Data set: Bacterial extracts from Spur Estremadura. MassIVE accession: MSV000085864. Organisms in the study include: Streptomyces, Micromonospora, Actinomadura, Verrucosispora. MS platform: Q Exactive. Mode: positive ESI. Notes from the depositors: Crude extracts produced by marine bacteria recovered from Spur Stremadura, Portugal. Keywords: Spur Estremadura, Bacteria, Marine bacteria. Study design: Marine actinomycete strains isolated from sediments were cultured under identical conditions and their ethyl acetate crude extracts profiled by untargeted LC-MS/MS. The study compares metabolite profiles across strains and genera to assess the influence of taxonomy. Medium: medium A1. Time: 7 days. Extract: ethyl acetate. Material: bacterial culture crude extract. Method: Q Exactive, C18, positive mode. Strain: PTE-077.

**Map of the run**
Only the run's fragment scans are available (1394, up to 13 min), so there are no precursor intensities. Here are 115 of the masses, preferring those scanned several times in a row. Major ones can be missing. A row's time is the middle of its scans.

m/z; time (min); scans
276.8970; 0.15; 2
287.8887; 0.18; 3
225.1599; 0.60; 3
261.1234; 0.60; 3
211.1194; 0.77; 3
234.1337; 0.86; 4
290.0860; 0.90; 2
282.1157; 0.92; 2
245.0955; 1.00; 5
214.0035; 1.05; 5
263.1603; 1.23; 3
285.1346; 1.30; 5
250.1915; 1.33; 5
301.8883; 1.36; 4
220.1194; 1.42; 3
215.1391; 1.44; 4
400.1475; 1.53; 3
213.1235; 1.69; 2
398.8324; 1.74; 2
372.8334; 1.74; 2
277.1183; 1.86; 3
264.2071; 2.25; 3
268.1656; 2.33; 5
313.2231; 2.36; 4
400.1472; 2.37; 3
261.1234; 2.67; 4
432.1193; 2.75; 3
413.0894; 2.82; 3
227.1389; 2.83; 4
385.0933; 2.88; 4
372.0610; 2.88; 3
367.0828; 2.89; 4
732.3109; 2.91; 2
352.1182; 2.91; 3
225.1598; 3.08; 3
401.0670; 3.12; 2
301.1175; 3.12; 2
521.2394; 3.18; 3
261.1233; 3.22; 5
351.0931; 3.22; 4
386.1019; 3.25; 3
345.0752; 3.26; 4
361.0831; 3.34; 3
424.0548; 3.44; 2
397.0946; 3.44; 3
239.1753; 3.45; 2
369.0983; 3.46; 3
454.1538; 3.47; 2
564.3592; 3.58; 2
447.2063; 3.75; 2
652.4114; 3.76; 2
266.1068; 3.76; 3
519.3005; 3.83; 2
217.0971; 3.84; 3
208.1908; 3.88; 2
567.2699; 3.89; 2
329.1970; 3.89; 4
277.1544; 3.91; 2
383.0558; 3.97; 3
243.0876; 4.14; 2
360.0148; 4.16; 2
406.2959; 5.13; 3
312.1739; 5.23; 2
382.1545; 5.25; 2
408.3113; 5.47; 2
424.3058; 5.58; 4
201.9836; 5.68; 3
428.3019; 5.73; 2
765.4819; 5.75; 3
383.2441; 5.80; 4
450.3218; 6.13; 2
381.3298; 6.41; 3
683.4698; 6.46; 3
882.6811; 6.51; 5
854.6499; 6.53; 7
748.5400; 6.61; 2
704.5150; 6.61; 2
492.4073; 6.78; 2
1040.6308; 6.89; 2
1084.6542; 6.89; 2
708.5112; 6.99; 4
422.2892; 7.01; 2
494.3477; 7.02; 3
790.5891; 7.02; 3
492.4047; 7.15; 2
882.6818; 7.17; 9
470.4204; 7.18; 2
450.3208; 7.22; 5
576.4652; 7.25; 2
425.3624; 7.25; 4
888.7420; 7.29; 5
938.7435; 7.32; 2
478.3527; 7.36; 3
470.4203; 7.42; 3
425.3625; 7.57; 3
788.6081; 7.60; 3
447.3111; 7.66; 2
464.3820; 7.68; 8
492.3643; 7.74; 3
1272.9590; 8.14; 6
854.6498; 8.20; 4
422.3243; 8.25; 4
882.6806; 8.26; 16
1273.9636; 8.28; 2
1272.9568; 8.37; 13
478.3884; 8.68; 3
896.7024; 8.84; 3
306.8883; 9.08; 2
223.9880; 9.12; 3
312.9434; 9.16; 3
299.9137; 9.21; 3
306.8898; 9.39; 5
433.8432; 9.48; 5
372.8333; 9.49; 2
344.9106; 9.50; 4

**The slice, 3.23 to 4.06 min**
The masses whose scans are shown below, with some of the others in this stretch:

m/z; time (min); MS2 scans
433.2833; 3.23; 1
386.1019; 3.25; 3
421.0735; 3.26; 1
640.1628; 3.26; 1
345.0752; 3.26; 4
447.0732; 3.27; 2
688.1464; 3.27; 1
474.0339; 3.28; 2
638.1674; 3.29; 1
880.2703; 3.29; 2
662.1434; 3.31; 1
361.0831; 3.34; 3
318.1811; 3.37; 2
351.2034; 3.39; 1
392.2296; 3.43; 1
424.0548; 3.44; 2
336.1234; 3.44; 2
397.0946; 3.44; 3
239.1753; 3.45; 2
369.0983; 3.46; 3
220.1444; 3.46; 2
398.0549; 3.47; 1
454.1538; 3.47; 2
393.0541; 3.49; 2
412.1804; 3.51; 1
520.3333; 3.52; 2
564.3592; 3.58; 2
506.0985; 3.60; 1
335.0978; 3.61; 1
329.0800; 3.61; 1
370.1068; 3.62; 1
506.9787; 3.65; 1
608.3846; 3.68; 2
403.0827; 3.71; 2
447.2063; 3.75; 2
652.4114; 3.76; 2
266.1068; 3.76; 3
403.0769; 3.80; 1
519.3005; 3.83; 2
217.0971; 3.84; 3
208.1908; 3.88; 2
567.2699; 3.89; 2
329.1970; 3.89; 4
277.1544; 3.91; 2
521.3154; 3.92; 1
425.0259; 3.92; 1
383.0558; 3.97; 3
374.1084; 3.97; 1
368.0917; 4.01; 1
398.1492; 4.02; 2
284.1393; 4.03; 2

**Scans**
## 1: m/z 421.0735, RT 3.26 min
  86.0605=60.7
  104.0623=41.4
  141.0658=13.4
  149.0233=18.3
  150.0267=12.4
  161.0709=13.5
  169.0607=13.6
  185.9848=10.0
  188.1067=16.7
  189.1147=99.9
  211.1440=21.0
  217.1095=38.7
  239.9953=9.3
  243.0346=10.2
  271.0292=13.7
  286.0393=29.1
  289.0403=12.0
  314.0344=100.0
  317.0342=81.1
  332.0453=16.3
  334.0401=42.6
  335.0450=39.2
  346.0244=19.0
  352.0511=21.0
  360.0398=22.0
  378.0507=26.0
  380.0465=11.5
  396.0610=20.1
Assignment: Fragments with one fitting formula: 169.0607 C7H9N2O3+, 141.0658 C6H9N2O2+, 86.0605 C4H8NO+. Formula: undetermined. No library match.

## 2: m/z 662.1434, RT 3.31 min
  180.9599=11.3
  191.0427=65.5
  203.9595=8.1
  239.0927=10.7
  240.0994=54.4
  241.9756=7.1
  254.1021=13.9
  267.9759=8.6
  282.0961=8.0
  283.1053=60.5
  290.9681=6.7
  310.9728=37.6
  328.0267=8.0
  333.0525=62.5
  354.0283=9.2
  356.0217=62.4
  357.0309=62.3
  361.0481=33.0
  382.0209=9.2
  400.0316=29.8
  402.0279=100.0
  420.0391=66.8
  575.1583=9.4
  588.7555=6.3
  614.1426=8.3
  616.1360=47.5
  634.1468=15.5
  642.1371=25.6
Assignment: Precursor loses HF to 642.1371, CO to 634.1468. Formula: undetermined. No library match.

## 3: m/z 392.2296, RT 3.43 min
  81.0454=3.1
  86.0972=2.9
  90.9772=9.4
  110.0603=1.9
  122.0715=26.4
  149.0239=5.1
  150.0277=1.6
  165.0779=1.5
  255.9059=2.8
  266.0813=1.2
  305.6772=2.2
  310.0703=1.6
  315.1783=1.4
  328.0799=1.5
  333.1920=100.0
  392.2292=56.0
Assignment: Fragments with one fitting formula: 122.0715 C6H8N3+. Tentative formulas, best first: C19H30N5O4+ 0.24. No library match.

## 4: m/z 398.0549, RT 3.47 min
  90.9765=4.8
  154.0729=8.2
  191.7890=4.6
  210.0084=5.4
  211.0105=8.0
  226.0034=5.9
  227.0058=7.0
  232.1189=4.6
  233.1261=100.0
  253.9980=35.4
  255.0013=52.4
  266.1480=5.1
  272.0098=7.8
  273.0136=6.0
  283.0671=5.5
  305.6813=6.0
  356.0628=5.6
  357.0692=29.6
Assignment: Tentative formulas, best first: C15H16F3KN3O2S+ 0.49. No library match.

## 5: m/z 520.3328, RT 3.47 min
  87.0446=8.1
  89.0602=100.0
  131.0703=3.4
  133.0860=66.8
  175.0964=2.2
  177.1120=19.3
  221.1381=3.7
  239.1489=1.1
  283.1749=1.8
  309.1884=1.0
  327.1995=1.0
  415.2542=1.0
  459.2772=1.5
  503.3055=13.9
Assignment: [M+NH4]+ of undecaethylene glycol (C22H46O12); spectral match. OCCOCCOCCOCCOCCOCCOCCOCCOCCOCCOCCO.
Peak formulas, by exact mass: 87.0446: C4H7O2+ | 89.0602: C4H9O2+ from *CCOCCO | 131.0703: C6H11O3+ | 133.0860: C6H13O3+ from *CCOCCOCCO | 175.0964: C8H15O4+ | 177.1120: C8H17O4+ from *CCOCCOCCOCCO | 221.1381: C10H21O5+ from *CCOCCOCCOCCOCCO | 503.3055: C22H47O12+ (loss of NH3)

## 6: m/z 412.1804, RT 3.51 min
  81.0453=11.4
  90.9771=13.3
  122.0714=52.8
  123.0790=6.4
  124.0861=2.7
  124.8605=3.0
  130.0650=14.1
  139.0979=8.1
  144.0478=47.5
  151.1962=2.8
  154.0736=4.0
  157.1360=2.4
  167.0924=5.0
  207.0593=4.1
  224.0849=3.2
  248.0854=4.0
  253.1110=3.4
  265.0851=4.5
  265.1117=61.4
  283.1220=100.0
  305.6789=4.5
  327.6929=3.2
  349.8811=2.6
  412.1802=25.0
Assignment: Fragments with one fitting formula: 139.0979 C6H11N4+, 130.0650 C9H8N+, 122.0714 C6H8N3+. Tentative formulas, best first: C21H26N5O2S+ 0.43. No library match.

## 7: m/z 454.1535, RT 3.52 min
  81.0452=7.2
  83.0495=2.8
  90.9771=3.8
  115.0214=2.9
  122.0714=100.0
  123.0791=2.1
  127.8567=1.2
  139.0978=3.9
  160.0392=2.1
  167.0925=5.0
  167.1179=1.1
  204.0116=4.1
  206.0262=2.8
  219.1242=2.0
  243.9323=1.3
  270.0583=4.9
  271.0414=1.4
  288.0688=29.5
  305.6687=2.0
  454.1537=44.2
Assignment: Fragments with one fitting formula: 122.0714 C6H8N3+, 81.0452 C4H5N2+. Formula: undetermined. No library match.

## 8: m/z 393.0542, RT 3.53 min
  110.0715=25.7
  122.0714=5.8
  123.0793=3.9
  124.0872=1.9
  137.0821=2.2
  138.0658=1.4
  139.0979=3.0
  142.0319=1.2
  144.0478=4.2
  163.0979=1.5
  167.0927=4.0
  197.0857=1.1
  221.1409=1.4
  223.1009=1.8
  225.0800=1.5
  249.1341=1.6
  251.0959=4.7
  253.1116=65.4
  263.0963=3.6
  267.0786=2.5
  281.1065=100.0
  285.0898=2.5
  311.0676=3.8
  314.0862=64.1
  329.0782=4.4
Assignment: Fragments with one fitting formula: 122.0714 C6H8N3+, 110.0715 C5H8N3+. Formula: undetermined. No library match.

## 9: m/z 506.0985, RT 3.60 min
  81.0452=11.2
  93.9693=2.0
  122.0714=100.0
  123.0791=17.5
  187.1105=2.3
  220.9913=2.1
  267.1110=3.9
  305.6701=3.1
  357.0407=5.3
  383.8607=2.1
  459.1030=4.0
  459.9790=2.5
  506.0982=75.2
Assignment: Fragments with one fitting formula: 122.0714 C6H8N3+, 81.0452 C4H5N2+. Formula: undetermined. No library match.

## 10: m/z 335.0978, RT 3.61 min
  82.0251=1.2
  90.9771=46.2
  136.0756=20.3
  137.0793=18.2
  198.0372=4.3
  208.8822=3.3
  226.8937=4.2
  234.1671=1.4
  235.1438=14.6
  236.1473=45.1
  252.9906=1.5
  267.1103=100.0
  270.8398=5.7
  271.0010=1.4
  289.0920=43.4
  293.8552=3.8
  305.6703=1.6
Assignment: Precursor loses CH2O2 to 289.0920. Fragments with one fitting formula: 136.0756 C8H10NO+. Formula: undetermined. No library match.

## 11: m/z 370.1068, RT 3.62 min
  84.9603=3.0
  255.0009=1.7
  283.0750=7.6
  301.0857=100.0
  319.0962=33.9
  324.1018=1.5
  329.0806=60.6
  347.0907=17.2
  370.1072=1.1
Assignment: Tentative formulas, best first: C15H20N3O6S+ 0.57; C23H16NO4+ 0.29. Top candidate: [M+H]+ of C15H19N3O6S. Assuming C15H20N3O6S+: assigned ions: 329.0806 C13H17N2O6S+, 301.0857 C12H17N2O5S+, 283.0750 C12H15N2O4S+. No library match.

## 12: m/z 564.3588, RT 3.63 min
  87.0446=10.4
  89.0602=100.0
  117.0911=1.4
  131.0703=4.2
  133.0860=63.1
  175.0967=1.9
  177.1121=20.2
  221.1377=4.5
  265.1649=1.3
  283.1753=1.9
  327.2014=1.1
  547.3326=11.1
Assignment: C24H50O13, seen as [M+NH4]+. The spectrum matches dodecaethylene glycol, OCCOCCOCCOCCOCCOCCOCCOCCOCCOCCOCCOCCO (MSI level 2).
Peak formulas, by exact mass: 87.0446: C4H7O2+ | 89.0602: C4H9O2+ from *CCOCCO | 117.0911: C6H13O2+ | 131.0703: C6H11O3+ | 133.0860: C6H13O3+ from *CCOCCOCCO | 175.0967: C8H15O4+ | 177.1121: C8H17O4+ from *CCOCCOCCOCCO | 221.1377: C10H21O5+ from *CCOCCOCCOCCOCCO | 265.1649: C12H25O6+ from *CCOCCOCCOCCOCCOCCO | 547.3326: C24H51O13+ (loss of NH3)

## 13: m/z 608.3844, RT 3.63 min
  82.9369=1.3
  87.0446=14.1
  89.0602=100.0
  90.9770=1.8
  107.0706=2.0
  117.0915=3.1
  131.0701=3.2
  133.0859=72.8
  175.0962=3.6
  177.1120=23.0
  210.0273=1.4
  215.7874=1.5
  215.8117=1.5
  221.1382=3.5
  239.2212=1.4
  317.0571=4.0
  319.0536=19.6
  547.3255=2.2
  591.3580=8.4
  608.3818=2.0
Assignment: [M+NH4]+ of C26H54O14. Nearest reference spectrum HO-PEG13-OH, OCCOCCOCCOCCOCCOCCOCCOCCOCCOCCOCCOCCOCCO; the fit is partial, so an isomer is as likely.
Peak formulas, by exact mass: 87.0446: C4H7O2+ | 89.0602: C4H9O2+ | 117.0915: C6H13O2+ | 133.0859: C6H13O3+ | 177.1120: C8H17O4+ | 221.1382: C10H21O5+ | 608.3818: C26H58NO14+ precursor

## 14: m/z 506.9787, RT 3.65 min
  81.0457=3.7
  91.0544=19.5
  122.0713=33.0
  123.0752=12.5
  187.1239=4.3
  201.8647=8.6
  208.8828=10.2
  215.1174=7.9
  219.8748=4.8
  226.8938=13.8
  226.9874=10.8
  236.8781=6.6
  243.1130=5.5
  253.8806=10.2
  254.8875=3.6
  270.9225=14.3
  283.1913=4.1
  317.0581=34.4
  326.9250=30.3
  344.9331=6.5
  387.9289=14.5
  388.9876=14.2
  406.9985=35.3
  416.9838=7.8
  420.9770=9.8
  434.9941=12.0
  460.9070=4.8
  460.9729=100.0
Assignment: Reads as inorganic or metal-containing ion. Confidence 0.65.

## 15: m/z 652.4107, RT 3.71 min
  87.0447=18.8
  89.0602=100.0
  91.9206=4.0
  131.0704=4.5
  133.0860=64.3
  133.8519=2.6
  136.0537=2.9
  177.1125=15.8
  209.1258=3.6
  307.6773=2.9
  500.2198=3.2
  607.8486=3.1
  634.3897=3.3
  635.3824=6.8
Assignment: Formula C28H58O15, ion [M+NH4]+. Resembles HO-PEG14-OH (OCCOCCOCCOCCOCCOCCOCCOCCOCCOCCOCCOCCOCCOCCO) but not peak for peak; possibly an isomer.
Peak formulas, by exact mass: 87.0447: C4H7O2+ | 89.0602: C4H9O2+ | 131.0704: C6H11O3+ | 133.0860: C6H13O3+ | 177.1125: C8H17O4+

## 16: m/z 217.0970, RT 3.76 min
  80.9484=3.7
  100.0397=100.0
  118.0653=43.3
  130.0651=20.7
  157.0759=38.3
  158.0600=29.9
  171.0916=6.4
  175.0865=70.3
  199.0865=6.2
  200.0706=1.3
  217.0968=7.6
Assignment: Composition C12H13N2O2+; not identified further. Confidence 1.00. Likely class: Indoles and derivatives.
Peak formulas, by exact mass: 100.0397: C4H6NO2+ | 118.0653: C8H8N+ (loss of C4H5NO2) | 130.0651: C9H8N+ (loss of C3H5NO2) | 157.0759: C10H9N2+ (loss of C2H4O2) | 158.0600: C10H8NO+ (loss of C2H5NO) | 171.0916: C11H11N2+ (loss of CH2O2) | 175.0865: C10H11N2O+ (loss of C2H2O) | 199.0865: C12H11N2O+ (loss of H2O) | 217.0968: C12H13N2O2+ precursor

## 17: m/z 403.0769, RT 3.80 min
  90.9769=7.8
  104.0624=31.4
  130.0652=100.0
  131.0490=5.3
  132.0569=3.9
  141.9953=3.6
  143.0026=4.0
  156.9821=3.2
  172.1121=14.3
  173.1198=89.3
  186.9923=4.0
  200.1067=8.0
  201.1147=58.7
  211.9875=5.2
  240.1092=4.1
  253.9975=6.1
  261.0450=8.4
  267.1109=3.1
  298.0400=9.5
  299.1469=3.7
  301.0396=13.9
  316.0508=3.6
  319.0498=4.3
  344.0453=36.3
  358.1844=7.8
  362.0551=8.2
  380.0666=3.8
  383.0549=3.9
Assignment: Fragments with one fitting formula: 172.1121 C12H14N+, 130.0652 C9H8N+. Formula: undetermined. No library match.

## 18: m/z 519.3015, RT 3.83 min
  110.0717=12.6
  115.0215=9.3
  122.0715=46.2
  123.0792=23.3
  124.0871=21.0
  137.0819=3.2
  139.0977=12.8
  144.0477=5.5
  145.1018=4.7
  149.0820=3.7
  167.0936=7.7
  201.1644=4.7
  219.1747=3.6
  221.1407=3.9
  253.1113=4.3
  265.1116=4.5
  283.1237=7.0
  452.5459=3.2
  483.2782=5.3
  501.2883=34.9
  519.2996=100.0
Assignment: Fragments with one fitting formula: 149.0820 C7H9N4+, 139.0977 C6H11N4+, 137.0819 C6H9N4+, 124.0871 C6H10N3+, 122.0715 C6H8N3+, 110.0717 C5H8N3+. Formula: undetermined. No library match.

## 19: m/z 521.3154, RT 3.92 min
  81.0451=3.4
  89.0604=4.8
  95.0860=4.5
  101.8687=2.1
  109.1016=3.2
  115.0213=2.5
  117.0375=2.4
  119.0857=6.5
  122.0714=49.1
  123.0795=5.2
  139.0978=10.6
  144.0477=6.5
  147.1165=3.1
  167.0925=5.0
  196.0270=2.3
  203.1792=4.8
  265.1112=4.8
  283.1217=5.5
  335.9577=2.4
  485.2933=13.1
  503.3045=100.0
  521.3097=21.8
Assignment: Precursor loses H2O to 503.3045, 2 H2O to 485.2933. Fragments with one fitting formula: 167.0925 C7H11N4O+, 139.0978 C6H11N4+, 122.0714 C6H8N3+, 119.0857 C9H11+. Tentative formulas, best first: C27H45N4O4S+ 0.46. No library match.

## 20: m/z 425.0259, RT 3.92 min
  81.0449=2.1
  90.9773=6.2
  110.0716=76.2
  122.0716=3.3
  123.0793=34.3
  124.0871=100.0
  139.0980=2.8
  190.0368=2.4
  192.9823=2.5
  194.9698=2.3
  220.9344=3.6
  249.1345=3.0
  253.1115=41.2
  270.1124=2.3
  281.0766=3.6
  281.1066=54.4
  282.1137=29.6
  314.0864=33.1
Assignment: Fragments with one fitting formula: 124.0871 C6H10N3+, 110.0716 C5H8N3+. Formula: undetermined. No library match.

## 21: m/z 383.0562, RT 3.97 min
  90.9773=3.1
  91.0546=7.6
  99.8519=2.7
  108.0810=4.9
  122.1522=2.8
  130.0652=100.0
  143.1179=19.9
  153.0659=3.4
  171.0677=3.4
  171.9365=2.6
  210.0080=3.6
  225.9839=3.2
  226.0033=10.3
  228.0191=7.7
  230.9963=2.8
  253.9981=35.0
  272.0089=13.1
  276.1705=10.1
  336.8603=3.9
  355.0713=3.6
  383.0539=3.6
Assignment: Fragments with one fitting formula: 143.1179 C7H15N2O+, 130.0652 C9H8N+, 91.0546 C7H7+. Formula: undetermined. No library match.

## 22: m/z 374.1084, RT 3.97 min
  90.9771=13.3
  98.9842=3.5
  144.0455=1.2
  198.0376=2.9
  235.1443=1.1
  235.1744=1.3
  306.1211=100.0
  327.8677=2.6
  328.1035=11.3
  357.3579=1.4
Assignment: Precursor loses CH2O2 to 328.1035. Tentative formulas, best first: C12H22N3NaO7P+ 0.13. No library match.

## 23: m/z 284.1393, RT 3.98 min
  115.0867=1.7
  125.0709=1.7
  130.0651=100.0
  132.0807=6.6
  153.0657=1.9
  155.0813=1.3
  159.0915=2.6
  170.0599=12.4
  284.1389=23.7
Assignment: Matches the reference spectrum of cyclo(L-Trp-L-Pro). Formula C16H17N3O2, ion [M+H]+, structure O=C1NC(Cc2c[nH]c3ccccc23)C(=O)N2CCCC12.
Peak formulas, by exact mass: 115.0867: C5H11N2O+ | 125.0709: C6H9N2O+ | 130.0651: C9H8N+ indolylmethyl (quinolinium) | 132.0807: C9H10N+ from *Cc1c[nH]c2ccccc12 | 153.0657: C7H9N2O2+ from *C1NC(=O)C2CCCN2C1=O | 155.0813: C7H11N2O2+ from *C1NC(=O)C2CCCN2C1=O | 159.0915: C10H11N2+ tryptophan immonium | 170.0599: C11H8NO+ | 284.1389: C16H18N3O2+ precursor

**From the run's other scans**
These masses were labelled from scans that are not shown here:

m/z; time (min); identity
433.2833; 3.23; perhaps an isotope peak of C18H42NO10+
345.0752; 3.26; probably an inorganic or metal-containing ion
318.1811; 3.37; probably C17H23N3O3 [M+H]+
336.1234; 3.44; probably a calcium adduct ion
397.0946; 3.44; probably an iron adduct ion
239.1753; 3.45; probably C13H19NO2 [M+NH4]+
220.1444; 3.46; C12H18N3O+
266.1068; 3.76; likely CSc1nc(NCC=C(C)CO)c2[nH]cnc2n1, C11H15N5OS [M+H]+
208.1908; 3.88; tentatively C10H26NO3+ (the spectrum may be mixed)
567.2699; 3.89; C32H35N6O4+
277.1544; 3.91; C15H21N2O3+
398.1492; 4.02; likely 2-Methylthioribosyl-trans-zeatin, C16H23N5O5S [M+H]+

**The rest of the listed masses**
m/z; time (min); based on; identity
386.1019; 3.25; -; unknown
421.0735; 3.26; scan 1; unknown
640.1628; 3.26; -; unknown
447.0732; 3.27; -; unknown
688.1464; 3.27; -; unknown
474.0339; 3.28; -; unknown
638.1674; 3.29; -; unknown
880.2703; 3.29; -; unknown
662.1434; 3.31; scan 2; unknown
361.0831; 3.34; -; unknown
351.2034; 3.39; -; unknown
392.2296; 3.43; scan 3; unknown
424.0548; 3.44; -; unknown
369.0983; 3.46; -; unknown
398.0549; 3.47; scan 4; unknown
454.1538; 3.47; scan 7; unknown
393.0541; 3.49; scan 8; unknown
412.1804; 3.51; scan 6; unknown
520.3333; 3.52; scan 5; putatively undecaethylene glycol, C22H46O12 [M+NH4]+, usually a lab contaminant
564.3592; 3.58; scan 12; putatively dodecaethylene glycol, C24H50O13 [M+NH4]+, usually a lab contaminant
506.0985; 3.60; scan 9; unknown
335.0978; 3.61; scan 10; unknown
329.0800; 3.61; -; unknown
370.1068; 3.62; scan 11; unknown
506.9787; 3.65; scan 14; probably an inorganic or metal-containing ion
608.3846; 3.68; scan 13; tentatively HO-PEG13-OH or an isomer, C26H54O14 [M+NH4]+, usually a lab contaminant
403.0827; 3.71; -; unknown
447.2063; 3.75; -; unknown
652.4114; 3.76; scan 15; tentatively HO-PEG14-OH or an isomer, C28H58O15 [M+NH4]+, usually a lab contaminant
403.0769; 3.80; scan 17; unknown
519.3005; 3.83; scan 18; unknown
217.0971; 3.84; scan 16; C12H13N2O2+
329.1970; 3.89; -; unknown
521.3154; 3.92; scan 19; unknown
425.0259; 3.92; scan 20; unknown
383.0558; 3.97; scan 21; unknown
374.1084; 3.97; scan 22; unknown
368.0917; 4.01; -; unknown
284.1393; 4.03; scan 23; putatively cyclo(L-Trp-L-Pro), C16H17N3O2 [M+H]+